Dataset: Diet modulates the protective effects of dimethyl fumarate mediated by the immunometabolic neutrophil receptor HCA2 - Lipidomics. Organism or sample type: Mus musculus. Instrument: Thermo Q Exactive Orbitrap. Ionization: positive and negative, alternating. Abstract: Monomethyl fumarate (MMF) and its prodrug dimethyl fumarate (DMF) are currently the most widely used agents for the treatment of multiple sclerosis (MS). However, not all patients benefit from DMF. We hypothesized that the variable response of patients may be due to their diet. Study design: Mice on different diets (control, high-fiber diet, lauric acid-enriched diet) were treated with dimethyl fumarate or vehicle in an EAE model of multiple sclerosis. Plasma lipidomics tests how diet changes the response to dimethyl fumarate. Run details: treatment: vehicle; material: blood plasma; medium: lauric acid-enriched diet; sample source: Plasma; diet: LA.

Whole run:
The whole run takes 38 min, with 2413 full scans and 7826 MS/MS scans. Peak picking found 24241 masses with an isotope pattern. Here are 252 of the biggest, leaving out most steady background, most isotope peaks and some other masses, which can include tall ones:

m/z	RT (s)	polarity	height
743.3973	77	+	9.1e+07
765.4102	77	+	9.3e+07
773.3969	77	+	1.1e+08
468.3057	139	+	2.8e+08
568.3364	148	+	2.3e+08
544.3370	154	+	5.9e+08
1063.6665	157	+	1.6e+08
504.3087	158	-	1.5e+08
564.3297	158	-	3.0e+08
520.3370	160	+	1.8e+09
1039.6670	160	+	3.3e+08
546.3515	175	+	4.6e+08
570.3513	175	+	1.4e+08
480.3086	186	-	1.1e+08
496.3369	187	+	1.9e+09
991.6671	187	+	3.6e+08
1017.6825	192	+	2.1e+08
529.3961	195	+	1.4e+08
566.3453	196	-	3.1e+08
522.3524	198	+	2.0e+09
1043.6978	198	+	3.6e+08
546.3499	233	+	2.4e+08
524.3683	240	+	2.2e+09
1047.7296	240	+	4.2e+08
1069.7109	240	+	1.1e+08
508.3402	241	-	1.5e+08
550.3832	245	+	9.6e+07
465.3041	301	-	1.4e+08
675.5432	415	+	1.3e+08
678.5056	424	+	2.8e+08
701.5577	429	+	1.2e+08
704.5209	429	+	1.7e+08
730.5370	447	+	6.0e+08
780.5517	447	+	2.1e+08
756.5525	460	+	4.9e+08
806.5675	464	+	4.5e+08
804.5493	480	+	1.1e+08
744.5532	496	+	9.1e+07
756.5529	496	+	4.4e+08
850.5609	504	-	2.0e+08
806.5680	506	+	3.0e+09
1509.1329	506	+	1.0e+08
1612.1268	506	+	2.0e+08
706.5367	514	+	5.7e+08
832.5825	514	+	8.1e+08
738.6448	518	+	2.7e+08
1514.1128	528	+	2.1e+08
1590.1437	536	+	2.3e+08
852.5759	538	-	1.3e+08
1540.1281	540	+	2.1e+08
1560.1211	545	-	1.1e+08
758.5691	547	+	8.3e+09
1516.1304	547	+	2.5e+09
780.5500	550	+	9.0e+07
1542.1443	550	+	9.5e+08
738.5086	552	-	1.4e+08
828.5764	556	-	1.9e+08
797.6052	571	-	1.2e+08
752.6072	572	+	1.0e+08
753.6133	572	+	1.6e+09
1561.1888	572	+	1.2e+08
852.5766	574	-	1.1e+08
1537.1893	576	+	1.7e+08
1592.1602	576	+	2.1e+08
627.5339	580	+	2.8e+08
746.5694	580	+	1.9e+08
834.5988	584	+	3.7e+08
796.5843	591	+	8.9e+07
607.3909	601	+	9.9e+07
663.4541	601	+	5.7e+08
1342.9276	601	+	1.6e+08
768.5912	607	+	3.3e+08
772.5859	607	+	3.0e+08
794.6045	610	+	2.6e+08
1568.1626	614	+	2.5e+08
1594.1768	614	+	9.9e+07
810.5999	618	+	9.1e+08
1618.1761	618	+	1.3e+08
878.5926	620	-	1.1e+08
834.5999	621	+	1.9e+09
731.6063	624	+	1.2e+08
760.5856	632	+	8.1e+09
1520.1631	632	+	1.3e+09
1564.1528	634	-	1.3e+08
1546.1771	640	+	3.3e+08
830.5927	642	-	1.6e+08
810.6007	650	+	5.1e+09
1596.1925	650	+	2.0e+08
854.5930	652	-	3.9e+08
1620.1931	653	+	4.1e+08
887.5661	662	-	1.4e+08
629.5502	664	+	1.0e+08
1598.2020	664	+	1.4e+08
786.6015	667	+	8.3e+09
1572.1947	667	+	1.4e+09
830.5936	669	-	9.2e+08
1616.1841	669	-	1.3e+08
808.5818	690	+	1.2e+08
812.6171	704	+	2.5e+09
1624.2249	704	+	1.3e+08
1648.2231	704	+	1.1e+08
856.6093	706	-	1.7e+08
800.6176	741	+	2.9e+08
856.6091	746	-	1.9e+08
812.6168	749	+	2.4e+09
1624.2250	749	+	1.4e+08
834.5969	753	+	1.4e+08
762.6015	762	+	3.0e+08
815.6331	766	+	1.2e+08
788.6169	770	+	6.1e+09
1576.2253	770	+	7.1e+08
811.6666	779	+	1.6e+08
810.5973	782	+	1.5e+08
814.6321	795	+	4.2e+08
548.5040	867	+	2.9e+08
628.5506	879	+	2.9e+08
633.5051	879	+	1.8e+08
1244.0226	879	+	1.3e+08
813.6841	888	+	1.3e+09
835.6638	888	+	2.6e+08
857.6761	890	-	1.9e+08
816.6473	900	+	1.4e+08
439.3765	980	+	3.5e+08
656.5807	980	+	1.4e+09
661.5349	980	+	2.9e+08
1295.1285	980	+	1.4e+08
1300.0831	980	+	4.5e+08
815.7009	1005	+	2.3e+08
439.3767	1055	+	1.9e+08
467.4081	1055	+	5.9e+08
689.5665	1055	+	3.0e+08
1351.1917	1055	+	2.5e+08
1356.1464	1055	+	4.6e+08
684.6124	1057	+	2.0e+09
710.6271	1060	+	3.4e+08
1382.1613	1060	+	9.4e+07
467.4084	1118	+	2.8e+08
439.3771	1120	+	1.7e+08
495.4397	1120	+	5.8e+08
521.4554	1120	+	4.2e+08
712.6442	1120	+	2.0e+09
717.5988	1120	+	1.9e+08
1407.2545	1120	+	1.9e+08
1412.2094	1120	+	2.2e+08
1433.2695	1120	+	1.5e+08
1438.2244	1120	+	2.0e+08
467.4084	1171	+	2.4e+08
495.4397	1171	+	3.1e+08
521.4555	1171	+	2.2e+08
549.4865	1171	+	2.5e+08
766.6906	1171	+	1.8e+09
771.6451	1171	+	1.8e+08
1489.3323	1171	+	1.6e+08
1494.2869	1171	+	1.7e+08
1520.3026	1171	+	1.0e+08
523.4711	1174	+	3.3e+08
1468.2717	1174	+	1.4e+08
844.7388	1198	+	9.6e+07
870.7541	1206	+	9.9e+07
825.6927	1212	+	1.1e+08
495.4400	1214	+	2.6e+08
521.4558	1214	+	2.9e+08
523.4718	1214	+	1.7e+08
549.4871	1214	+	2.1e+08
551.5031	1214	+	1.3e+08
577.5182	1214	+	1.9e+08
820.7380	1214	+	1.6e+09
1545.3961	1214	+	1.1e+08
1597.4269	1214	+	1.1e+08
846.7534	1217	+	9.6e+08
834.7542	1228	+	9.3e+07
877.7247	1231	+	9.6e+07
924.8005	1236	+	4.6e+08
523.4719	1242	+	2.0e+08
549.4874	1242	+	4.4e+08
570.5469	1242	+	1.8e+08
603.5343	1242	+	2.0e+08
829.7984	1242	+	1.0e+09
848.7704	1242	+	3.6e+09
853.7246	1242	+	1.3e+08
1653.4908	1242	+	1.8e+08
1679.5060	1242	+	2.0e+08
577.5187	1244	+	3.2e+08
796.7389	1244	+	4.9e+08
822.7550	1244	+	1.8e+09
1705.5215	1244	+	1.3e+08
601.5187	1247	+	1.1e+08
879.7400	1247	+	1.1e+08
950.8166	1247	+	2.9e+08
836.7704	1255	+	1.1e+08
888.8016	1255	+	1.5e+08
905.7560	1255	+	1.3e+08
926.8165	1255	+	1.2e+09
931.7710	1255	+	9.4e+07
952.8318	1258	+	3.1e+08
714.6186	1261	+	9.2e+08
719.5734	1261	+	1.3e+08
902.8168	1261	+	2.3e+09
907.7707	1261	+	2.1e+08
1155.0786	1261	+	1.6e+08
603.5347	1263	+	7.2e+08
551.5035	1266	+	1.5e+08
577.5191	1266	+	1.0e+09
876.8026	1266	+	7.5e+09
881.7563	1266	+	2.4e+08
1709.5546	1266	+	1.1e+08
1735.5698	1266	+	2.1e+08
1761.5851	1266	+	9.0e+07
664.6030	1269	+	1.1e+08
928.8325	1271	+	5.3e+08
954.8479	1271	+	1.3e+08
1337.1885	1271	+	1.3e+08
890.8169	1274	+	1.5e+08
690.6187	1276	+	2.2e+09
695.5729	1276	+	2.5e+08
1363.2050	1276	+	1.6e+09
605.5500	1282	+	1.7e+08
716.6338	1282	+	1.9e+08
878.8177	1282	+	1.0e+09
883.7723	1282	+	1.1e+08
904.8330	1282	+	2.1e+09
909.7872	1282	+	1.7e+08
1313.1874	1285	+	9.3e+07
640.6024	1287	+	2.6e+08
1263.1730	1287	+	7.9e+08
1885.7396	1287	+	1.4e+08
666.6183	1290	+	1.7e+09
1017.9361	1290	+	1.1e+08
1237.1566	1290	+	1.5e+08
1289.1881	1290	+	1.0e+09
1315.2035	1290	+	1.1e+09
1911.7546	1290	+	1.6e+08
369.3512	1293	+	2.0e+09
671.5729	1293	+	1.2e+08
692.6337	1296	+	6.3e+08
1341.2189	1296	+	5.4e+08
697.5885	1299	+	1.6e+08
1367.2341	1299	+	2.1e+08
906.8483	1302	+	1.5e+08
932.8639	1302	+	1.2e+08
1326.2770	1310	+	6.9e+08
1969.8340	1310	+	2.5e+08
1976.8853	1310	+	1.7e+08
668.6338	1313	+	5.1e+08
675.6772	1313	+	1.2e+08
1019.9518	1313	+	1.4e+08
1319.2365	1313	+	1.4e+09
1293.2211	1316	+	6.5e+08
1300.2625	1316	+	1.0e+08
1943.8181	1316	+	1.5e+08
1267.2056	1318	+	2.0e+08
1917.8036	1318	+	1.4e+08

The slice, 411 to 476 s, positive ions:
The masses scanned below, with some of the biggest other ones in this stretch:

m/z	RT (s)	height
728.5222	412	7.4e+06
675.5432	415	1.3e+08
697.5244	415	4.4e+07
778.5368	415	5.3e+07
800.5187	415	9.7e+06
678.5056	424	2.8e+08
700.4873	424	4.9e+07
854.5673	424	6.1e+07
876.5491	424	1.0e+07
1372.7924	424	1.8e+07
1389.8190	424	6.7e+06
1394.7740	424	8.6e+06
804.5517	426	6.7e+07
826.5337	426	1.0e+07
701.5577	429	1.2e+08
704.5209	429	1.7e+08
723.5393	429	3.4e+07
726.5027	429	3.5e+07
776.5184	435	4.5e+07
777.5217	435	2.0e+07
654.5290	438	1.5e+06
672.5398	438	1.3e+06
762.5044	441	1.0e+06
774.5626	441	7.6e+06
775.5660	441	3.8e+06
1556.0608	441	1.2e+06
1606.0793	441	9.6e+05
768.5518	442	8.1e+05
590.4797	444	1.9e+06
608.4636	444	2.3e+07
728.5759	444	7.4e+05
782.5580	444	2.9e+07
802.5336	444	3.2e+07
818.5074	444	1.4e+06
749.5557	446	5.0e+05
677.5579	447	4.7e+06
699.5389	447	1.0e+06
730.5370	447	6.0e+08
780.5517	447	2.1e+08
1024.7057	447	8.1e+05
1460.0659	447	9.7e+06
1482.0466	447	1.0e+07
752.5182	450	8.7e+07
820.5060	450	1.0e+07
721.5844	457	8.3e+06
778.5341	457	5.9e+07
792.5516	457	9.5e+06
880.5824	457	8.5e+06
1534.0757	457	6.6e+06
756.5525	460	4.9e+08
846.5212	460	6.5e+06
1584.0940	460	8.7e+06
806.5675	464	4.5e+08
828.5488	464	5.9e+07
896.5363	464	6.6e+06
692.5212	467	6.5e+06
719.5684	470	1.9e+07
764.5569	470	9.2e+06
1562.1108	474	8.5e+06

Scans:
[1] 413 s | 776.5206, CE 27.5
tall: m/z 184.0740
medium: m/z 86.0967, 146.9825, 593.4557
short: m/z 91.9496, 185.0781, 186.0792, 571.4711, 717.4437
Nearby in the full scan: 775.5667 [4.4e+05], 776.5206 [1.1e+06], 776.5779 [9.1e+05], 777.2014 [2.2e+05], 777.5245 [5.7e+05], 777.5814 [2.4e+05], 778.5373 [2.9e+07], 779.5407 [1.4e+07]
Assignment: Composition C42H76NNaO8P+; not identified further. Confidence 0.93. Likely class: Glycerophospholipids. A better scan would help confirm this.
Annotated peaks:
- 146.9825 C2H5NaO4P+
- 86.0967 C5H12N+

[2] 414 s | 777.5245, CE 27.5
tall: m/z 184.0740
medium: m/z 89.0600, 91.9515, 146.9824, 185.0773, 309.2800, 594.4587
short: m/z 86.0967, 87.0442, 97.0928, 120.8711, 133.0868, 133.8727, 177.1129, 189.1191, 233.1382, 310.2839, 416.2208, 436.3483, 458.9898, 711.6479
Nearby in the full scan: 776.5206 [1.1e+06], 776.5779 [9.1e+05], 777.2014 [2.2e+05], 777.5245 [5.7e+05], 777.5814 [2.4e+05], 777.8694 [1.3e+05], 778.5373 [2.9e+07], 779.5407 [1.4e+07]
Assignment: Ion formula probably C42H76NNaO8P+. What was isolated is the M+1 isotope of that ion. Confidence 0.67. The spectrum may be mixed.

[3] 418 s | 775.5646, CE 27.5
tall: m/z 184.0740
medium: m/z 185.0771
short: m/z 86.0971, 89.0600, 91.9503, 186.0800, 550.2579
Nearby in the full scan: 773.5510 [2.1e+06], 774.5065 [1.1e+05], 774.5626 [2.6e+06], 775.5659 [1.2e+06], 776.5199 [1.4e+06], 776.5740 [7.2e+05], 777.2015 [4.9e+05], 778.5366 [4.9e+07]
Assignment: Likely the lipid PC 34:2;O (C42H80NO9P, [M+H]+). What was isolated is the M+1 isotope of that ion. Confidence 0.78.

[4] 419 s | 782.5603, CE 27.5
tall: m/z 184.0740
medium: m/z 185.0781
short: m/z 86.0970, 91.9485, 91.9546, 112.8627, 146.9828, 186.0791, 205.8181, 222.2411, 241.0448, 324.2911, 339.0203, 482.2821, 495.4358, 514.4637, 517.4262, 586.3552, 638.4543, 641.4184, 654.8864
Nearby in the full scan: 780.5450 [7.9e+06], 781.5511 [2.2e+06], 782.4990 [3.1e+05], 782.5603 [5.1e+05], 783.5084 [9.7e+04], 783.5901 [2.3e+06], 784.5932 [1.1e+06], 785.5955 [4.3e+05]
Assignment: Likely the lipid PC 36:5 (C44H78NO8P, [M+H]+). What was isolated is the M+2 isotope of that ion. Confidence 0.83.

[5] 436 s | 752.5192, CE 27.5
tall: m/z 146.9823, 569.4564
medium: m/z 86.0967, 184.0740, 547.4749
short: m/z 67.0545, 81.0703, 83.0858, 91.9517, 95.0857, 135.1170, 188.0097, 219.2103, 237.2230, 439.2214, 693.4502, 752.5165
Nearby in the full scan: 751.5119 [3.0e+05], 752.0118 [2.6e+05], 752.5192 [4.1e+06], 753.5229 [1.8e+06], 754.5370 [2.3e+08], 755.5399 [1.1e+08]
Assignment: Composition C40H76NNaO8P+; not identified further. Confidence 0.93.
Annotated peaks:
- 752.5165 C40H76NNaO8P+ precursor
- 693.4502 C37H67NaO8P+ (loss of C3H9N)
- 439.2214 C21H37NaO6P+
- 146.9823 C2H5NaO4P+
- 86.0967 C5H12N+

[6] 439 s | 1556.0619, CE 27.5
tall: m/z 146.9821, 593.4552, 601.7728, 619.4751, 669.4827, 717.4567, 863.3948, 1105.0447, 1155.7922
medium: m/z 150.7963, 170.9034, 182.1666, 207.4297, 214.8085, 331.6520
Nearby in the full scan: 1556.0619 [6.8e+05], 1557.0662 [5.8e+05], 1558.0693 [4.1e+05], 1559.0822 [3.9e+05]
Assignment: Ion formula probably C88H153N2O16P2+. This ion alone may not settle the call. Some main peaks are unassigned, so the spectrum may be mixed.

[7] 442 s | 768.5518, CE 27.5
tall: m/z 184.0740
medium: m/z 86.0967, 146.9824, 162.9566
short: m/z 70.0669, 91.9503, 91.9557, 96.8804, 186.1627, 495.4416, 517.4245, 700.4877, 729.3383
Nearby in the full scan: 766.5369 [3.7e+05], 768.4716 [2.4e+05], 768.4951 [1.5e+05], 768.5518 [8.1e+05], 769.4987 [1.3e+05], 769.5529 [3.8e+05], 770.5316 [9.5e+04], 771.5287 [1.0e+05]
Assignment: Ion formula probably C43H79NO8P+.
Annotated peaks:
- 517.4245 C33H57O4+
- 184.0740 C5H15NO4P+
- 86.0967 C5H12N+

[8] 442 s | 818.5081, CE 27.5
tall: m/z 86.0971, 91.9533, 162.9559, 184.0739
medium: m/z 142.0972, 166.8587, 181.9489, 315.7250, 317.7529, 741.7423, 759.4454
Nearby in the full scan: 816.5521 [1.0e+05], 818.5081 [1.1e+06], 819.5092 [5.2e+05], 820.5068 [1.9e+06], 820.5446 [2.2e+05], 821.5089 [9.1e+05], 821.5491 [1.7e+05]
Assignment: [M+K]+ of PC 36:5, C44H78NO8P. This ion alone may not settle the call. Confidence 0.91.
Annotated peaks:
- 759.4454 C41H69KO8P+ (loss of C3H9N)
- 162.9559 C2H5KO4P+
- 86.0971 C5H12N+

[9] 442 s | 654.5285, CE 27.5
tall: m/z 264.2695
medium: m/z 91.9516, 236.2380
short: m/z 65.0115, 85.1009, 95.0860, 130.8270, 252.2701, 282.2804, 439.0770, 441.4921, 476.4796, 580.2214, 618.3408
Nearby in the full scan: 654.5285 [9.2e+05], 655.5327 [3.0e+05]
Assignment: A weak lead: HexCer 32:1;O2, C38H73NO8, [M+H-H2O]+. Confidence 0.66.
Annotated peaks:
- 282.2804 C18H36NO+
- 264.2695 C18H34N+
- 252.2701 C17H34N+
- 236.2380 C16H30N+

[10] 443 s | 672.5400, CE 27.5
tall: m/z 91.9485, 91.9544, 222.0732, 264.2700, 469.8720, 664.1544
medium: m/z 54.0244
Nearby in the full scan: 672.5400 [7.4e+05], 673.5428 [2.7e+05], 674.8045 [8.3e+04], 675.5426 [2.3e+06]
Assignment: Level 3: HexCer 18:1;O2/14:0 | C38H73NO8 | [M+H]+. Double-bond positions are not determined.
Annotated peaks:
- 264.2700 C18H34N+

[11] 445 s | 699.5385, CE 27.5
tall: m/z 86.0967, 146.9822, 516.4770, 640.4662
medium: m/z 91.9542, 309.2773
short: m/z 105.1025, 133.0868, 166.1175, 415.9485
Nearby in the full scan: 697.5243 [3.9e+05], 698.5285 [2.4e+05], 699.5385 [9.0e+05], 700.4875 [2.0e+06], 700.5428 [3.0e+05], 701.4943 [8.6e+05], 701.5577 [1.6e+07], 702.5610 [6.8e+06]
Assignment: [M+Na]+ of SM 32:0;O2, C37H77N2O6P. Confidence 0.95.
Annotated peaks:
- 640.4662 C34H68NNaO6P+ (loss of C3H9N)
- 146.9822 C2H5NaO4P+
- 105.1025 C4H13N2O+
- 86.0967 C5H12N+

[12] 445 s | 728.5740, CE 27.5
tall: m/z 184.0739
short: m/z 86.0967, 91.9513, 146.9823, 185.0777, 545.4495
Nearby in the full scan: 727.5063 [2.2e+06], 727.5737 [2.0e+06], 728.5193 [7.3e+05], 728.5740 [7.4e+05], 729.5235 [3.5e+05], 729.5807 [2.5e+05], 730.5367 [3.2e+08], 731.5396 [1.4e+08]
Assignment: [M+H]+ of SM 36:3;O2, C41H79N2O6P. What was isolated is the M+1 isotope of that ion. Confidence 0.92.

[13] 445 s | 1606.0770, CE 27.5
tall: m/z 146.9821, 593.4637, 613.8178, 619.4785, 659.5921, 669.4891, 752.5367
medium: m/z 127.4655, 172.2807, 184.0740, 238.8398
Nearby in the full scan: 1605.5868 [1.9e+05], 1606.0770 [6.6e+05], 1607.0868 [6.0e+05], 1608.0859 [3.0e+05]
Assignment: Ion formula probably C90H156N2NaO16P2+. This ion alone may not settle the call. Some main peaks are unassigned, so the spectrum may be mixed.

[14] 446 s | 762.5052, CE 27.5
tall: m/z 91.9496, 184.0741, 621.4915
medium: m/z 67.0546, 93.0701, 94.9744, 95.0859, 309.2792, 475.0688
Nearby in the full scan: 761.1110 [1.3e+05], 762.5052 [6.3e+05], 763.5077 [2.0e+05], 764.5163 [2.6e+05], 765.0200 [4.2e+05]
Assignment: Ion formula probably C43H73NO8P+. Confidence 0.73.
Annotated peaks:
- 621.4915 C41H65O4+
- 309.2792 C20H37O2+
- 184.0741 C5H15NO4P+
- 95.0859 C7H11+
- 93.0701 C7H9+
- 67.0546 C5H7+

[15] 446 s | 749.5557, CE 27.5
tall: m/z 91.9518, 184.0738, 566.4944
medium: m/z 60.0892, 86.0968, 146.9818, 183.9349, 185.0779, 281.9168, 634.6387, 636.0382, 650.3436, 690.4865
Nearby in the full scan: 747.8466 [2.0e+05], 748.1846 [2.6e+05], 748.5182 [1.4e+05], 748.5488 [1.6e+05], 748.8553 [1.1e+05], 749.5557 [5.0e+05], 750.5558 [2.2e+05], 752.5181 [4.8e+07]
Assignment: C41H79N2NaO6P+; most likely C41H79N2O6P as [M+Na]+. No structure assigned. Confidence 0.92. Likely class: Sphingolipids.
Annotated peaks:
- 690.4865 C38H70NNaO6P+ (loss of C3H9N)
- 86.0968 C5H12N+

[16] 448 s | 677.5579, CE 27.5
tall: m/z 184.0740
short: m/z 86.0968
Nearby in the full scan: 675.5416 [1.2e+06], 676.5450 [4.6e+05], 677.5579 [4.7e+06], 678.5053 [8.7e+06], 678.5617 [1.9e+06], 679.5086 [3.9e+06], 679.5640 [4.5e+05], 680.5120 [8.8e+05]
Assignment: Appears at about the same time as scan 11, and the two masses fit one molecule, C37H77N2O6P, as [M+Na]+ there and [M+H]+ here. [M+H]+ of SM 32:0;O2, C37H77N2O6P (rule-based lipid annotation).
Annotated peaks:
- 184.0740 C5H15NO4P+

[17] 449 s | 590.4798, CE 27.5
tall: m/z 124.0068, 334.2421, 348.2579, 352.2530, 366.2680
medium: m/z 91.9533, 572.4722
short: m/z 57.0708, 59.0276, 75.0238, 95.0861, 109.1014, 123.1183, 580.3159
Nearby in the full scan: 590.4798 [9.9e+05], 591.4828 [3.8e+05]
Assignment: C33H68NO5S+; most likely C33H67NO5S as [M+H]+. No structure assigned. Confidence 0.94. Likely class: Fatty Acyls.
Candidates for C33H67NO5S [M+H]+, with the chance of each:
- 2-(hexadecanoylamino)-3-hydroxyheptadecane-1-sulfonic acid, CCCCCCCCCCCCCCCC(=O)NC(CS(=O)(=O)O)C(O)CCCCCCCCCCCCCC 0.46
- CC(C)CCCCCCCCCCCCC(=O)NC(CS(=O)(=O)O)C(O)CCCCCCCCCCCC(C)C (in silico) 0.04
- none of these 0.50
Annotated peaks:
- 572.4722 C33H66NO4S+ (loss of H2O)
- 366.2680 C18H40NO4S+
- 352.2530 C17H38NO4S+
- 348.2579 C18H38NO3S+
- 334.2421 C17H36NO3S+
- 124.0068 C2H6NO3S+
- 123.1183 C9H15+
- 109.1014 C8H13+
- 95.0861 C7H11+
- 57.0708 C4H9+

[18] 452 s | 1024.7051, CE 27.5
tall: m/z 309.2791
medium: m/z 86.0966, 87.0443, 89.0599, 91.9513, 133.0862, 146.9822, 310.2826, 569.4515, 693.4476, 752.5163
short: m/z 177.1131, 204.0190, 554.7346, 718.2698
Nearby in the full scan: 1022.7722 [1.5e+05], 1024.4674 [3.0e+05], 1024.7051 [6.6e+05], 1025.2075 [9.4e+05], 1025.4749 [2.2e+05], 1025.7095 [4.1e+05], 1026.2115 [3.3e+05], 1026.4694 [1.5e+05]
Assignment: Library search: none. No formula scored well. By mass alone: 89.0599 C4H9O2+, 87.0443 C4H7O2+, 86.0966 C5H12N+. Often a marker: 89.0599 (polyethylene glycol unit); isomers are possible.

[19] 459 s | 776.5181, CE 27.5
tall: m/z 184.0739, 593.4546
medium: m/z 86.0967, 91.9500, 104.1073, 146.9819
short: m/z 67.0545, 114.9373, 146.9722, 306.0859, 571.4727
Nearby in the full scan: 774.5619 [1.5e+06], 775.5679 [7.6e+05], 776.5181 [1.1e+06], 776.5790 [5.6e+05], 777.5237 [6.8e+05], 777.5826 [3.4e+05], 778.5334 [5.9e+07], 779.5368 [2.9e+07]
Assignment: Ion formula probably C42H76NNaO8P+. A better scan would help confirm this. Confidence 0.89.
Annotated peaks:
- 306.0859 C13H18NNaO4P+
- 146.9819 C2H5NaO4P+
- 104.1073 C5H14NO+
- 86.0967 C5H12N+
- 67.0545 C5H7+

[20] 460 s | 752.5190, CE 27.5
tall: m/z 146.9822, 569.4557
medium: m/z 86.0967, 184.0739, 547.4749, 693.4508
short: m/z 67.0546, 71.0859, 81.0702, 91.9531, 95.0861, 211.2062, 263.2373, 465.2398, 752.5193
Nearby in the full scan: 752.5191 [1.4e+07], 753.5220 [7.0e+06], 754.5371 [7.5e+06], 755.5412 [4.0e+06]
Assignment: C40H76NNaO8P+; most likely C40H76NO8P as [M+Na]+. No structure assigned. Confidence 0.96.
Annotated peaks:
- 752.5193 C40H76NNaO8P+ precursor
- 693.4508 C37H67NaO8P+ (loss of C3H9N)
- 146.9822 C2H5NaO4P+
- 86.0967 C5H12N+

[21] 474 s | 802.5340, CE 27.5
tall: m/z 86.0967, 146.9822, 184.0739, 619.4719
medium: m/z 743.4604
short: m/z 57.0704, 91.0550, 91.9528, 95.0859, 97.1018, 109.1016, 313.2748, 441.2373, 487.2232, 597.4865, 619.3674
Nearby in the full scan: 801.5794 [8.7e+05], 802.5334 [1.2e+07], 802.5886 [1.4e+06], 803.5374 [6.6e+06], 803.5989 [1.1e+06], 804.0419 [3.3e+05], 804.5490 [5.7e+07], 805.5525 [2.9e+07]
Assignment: This mass peaks at the same time as that of scan 8, and together they fit one molecule, C44H78NO8P, as [M+K]+ there and [M+Na]+ here. So this ion is probably C44H78NNaO8P+.
Annotated peaks:
- 743.4604 C41H69NaO8P+ (loss of C3H9N)
- 313.2748 C19H37O3+
- 146.9822 C2H5NaO4P+
- 86.0967 C5H12N+

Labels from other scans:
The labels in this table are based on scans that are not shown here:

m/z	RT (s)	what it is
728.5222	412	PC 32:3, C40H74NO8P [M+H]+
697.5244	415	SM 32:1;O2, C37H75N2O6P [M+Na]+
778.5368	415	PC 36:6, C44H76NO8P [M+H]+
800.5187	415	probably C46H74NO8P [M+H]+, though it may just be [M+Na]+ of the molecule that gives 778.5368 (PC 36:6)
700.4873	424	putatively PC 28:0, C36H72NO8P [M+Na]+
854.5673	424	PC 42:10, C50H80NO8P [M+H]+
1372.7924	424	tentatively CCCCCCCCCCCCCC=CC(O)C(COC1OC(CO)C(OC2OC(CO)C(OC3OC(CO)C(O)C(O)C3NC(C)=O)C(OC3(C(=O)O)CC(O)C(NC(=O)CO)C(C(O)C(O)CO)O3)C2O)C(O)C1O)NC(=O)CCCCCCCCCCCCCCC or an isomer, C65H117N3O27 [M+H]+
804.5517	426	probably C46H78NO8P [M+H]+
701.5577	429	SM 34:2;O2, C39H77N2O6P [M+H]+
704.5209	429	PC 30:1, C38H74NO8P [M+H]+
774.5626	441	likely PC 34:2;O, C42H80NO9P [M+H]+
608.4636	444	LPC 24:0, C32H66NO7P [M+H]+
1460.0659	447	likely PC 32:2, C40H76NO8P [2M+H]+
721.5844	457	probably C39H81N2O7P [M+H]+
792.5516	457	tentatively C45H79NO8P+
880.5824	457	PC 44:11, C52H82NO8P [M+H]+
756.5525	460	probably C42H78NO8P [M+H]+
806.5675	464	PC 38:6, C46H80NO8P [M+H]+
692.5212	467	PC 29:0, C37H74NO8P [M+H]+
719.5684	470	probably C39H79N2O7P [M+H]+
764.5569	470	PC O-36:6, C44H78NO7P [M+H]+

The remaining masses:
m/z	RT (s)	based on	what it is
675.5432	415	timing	probably [M+H]+ of the molecule that gives 697.5244 (SM 32:1;O2)
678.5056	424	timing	probably [M+H]+ of the molecule that gives 700.4873 (putatively PC 28:0)
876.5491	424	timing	probably [M+Na]+ of the molecule that gives 854.5673 (PC 42:10)
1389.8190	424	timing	probably [M+NH4]+ of the molecule that gives 1372.7924 (C65H117N3O27)
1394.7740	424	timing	probably [M+Na]+ of the molecule that gives 1372.7924 (C65H117N3O27)
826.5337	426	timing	probably [M+Na]+ of the molecule that gives 804.5517 (C46H78NO8P)
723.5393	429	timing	probably [M+Na]+ of the molecule that gives 701.5577 (SM 34:2;O2)
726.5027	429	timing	probably [M+Na]+ of the molecule that gives 704.5209 (PC 30:1)
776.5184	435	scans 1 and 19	probably C42H76NNaO8P+
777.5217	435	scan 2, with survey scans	probably an isotope peak of 776.5184
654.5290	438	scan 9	tentatively HexCer 32:1;O2, C38H73NO8 [M+H-H2O]+
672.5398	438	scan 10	HexCer 18:1;O2/14:0, C38H73NO8 [M+H]+
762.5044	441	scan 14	tentatively C43H73NO8P+
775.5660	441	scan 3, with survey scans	probably an isotope peak of 774.5626
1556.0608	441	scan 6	tentatively C88H153N2O16P2+ (the spectrum may be mixed)
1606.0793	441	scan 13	tentatively C90H156N2NaO16P2+ (the spectrum may be mixed)
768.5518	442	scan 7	tentatively C43H79NO8P+
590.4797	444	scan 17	probably C33H67NO5S [M+H]+
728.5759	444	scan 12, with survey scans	probably an isotope peak of 727.5738
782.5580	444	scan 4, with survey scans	probably an isotope peak of 780.5517
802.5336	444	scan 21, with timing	probably [M+Na]+ of the molecule that gives 818.5074 (likely PC 36:5)
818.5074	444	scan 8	likely PC 36:5, C44H78NO8P [M+K]+
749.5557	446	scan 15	probably C41H79N2O6P [M+Na]+
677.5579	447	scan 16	SM 32:0;O2, C37H77N2O6P [M+H]+
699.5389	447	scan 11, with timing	probably [M+Na]+ of the molecule that gives 677.5579 (SM 32:0;O2)
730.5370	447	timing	probably [M+H]+ of the molecule that gives 1460.0659 (likely PC 32:2)
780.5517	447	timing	probably [M+H]+ of the molecule that gives 818.5074 (likely PC 36:5)
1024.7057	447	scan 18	not assigned
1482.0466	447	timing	probably [2M+Na]+ of the molecule that gives 1460.0659 (likely PC 32:2)
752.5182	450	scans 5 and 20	probably C40H76NO8P [M+Na]+
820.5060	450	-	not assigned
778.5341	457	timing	probably [M+Na]+ of the molecule that gives 756.5525 (C42H78NO8P)
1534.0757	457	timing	probably [2M+Na]+ of the molecule that gives 756.5525 (C42H78NO8P)
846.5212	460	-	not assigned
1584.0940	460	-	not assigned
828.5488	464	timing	probably [M+Na]+ of the molecule that gives 806.5675 (PC 38:6)
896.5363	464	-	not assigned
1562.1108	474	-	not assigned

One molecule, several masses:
- At 415 s, 2 masses probably come from one molecule, SM 32:1;O2 (C37H75N2O6P): 697.5244 [M+Na]+ and 675.5432 [M+H]+.
- At 424 s, 2 masses probably come from one molecule, PC 42:10 (C50H80NO8P): 854.5673 [M+H]+ and 876.5491 [M+Na]+.
- At 424 s, 2 masses probably come from one molecule, putatively PC 28:0 (C36H72NO8P): 700.4873 [M+Na]+ and 678.5056 [M+H]+.
- At 424 s, 3 masses probably come from one molecule, tentatively CCCCCCCCCCCCCC=CC(O)C(COC1OC(CO)C(OC2OC(CO)C(OC3OC(CO)C(O)C(O)C3NC(C)=O)C(OC3(C(=O)O)CC(O)C(NC(=O)CO)C(C(O)C(O)CO)O3)C2O)C(O)C1O)NC(=O)CCCCCCCCCCCCCCC or an isomer (C65H117N3O27): 1372.7924 [M+H]+, 1394.7740 [M+Na]+ and 1389.8190 [M+NH4]+.
- At 426 s, 2 masses probably come from one molecule, C46H78NO8P: 804.5517 [M+H]+ and 826.5337 [M+Na]+.
- At 429 s, 2 masses probably come from one molecule, PC 30:1 (C38H74NO8P): 704.5209 [M+H]+ and 726.5027 [M+Na]+.
- At 429 s, 2 masses probably come from one molecule, SM 34:2;O2 (C39H77N2O6P): 701.5577 [M+H]+ and 723.5393 [M+Na]+.
- At 444 s, 3 masses probably come from one molecule, likely PC 36:5 (C44H78NO8P): 818.5074 [M+K]+, 780.5517 [M+H]+ and 802.5336 [M+Na]+.
- At 447 s, 2 masses probably come from one molecule, SM 32:0;O2 (C37H77N2O6P): 677.5579 [M+H]+ and 699.5389 [M+Na]+.
- At 447 s, 3 masses probably come from one molecule, likely PC 32:2 (C40H76NO8P): 1460.0659 [2M+H]+, 730.5370 [M+H]+ and 1482.0466 [2M+Na]+.
- At 460 s, 3 masses probably come from one molecule, C42H78NO8P: 756.5525 [M+H]+, 778.5341 [M+Na]+ and 1534.0757 [2M+Na]+.
- At 464 s, 2 masses probably come from one molecule, PC 38:6 (C46H80NO8P): 806.5675 [M+H]+ and 828.5488 [M+Na]+.